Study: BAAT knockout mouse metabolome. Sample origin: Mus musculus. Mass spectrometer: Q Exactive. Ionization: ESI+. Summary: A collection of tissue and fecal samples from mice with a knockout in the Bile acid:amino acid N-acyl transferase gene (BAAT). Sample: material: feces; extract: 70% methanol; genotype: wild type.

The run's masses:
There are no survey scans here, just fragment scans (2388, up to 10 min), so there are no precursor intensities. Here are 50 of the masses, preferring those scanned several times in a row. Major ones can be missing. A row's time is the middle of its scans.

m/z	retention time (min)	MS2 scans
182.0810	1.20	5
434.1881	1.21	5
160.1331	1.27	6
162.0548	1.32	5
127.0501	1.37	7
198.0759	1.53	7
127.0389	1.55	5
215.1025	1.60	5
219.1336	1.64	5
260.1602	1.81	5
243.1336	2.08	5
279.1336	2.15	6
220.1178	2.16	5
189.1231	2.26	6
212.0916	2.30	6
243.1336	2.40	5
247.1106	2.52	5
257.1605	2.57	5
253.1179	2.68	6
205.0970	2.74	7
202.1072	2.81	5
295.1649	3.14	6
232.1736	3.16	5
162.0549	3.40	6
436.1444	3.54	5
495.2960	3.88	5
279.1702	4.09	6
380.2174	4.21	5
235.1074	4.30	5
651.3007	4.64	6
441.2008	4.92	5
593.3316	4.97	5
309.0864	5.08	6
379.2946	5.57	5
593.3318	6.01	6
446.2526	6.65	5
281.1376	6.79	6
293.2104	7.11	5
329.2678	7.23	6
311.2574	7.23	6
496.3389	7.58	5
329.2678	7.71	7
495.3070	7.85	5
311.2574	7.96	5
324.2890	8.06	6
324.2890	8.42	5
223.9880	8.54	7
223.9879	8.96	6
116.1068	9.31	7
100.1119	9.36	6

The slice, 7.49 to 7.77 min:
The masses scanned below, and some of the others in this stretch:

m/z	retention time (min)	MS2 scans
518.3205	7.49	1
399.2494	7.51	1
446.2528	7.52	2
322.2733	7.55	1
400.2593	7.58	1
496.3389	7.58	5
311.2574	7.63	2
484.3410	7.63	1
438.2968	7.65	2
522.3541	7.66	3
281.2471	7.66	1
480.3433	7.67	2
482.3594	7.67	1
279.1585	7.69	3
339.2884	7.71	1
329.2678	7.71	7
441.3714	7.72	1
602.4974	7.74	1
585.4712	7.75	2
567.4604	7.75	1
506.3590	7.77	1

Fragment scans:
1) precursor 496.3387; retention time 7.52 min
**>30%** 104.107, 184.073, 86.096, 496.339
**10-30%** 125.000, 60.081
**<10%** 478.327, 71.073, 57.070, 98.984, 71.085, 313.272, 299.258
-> Lipid: LPC 16:0 (C24H50NO7P, [M+H]+). The spectrum gives chain length, not branching or attachment site.

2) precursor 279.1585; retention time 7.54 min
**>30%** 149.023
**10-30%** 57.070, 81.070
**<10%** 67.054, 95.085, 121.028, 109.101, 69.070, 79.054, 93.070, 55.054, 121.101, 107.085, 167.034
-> Level 3: C16H22O4 | [M+H]+ | Dibutyl phthalate or isomer | CCCCOC(=O)c1ccccc1C(=O)OCCCC Alternative with the same formula: O=C1CCC2(CC1)OOC1(O2)C2CC3CC(C2)CC1C3. Belongs to Benzene and substituted derivatives.

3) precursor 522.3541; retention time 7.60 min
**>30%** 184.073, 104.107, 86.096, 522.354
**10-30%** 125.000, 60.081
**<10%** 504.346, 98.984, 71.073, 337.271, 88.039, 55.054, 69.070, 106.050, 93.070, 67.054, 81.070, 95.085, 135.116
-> Lipid: LPC 18:1 (C26H52NO7P, [M+H]+).

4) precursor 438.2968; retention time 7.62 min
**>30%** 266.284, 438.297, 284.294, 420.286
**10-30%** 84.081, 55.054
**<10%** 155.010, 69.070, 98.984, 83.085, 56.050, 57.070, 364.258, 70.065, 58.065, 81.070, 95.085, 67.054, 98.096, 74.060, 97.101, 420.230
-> C21H44NO6P, [M+H]+: LPE O-16:1 or an isomer (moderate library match). Double-bond position and branching are not determined. (ether lysophosphatidylethanolamine)

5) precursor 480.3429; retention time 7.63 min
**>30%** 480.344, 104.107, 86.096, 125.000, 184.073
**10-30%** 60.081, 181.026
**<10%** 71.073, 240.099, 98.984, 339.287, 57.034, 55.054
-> Peaks explained: 104.107 C5H14NO+, 86.096 C5H12N+. Ion formula C24H51NO6P+; adduct and structure open.

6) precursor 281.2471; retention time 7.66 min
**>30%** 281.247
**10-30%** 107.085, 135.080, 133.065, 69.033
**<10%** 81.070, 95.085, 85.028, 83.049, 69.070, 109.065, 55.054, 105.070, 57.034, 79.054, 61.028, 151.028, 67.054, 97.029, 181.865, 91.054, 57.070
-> C18H33O2+; most likely C18H32O2 as [M+H]+. No structure assigned.

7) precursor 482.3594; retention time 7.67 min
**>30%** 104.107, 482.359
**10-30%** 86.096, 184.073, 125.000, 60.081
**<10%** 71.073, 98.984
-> LPC O-16:0, C24H52NO6P, [M+H]+ (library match).

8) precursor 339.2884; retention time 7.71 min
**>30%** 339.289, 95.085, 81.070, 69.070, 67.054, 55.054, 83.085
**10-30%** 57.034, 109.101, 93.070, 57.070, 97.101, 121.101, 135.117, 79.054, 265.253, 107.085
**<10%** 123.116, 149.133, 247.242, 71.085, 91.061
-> C21H39O3+; most likely C21H40O4 as [M+H-H2O]+. No structure assigned. Class: Glycerolipids.

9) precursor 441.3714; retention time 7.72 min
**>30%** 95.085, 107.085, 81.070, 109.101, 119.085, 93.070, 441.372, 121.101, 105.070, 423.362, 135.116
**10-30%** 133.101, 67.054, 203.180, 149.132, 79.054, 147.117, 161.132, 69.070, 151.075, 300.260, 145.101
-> Ion formula C30H49O2+; adduct and structure open. Class: Prenol lipids.

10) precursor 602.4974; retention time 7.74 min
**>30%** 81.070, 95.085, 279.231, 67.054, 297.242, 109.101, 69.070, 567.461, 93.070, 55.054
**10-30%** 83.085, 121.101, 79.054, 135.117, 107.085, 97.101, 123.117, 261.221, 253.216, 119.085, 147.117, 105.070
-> Ion formula C34H68NO7+; adduct and structure open.

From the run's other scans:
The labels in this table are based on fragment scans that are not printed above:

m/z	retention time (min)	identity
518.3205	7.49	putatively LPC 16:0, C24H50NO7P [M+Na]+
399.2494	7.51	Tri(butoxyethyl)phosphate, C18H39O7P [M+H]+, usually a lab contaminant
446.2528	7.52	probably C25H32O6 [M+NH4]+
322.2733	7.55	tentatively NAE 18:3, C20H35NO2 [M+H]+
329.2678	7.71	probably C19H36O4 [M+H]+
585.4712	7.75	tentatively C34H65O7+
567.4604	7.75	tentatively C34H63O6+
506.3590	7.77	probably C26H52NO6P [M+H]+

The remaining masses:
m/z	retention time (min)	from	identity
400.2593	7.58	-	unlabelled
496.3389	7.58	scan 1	LPC 16:0, C24H50NO7P [M+H]+
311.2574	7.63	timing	probably [M+H-H2O]+ of the molecule that gives 329.2678 (C19H36O4)
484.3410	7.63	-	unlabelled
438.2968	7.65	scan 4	tentatively LPE O-16:1 or an isomer, C21H44NO6P [M+H]+
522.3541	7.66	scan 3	LPC 18:1, C26H52NO7P [M+H]+
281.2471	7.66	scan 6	probably C18H32O2 [M+H]+
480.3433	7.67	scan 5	C24H51NO6P+
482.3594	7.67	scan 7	putatively LPC O-16:0, C24H52NO6P [M+H]+
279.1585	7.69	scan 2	tentatively Dibutyl phthalate or an isomer, C16H22O4 [M+H]+, usually a lab contaminant
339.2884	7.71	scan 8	probably C21H40O4 [M+H-H2O]+
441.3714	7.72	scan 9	C30H49O2+
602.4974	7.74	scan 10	C34H68NO7+

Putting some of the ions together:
- At 7.71 min, 2 masses probably come from one molecule, C19H36O4: 329.2678 [M+H]+ and 311.2574 [M+H-H2O]+.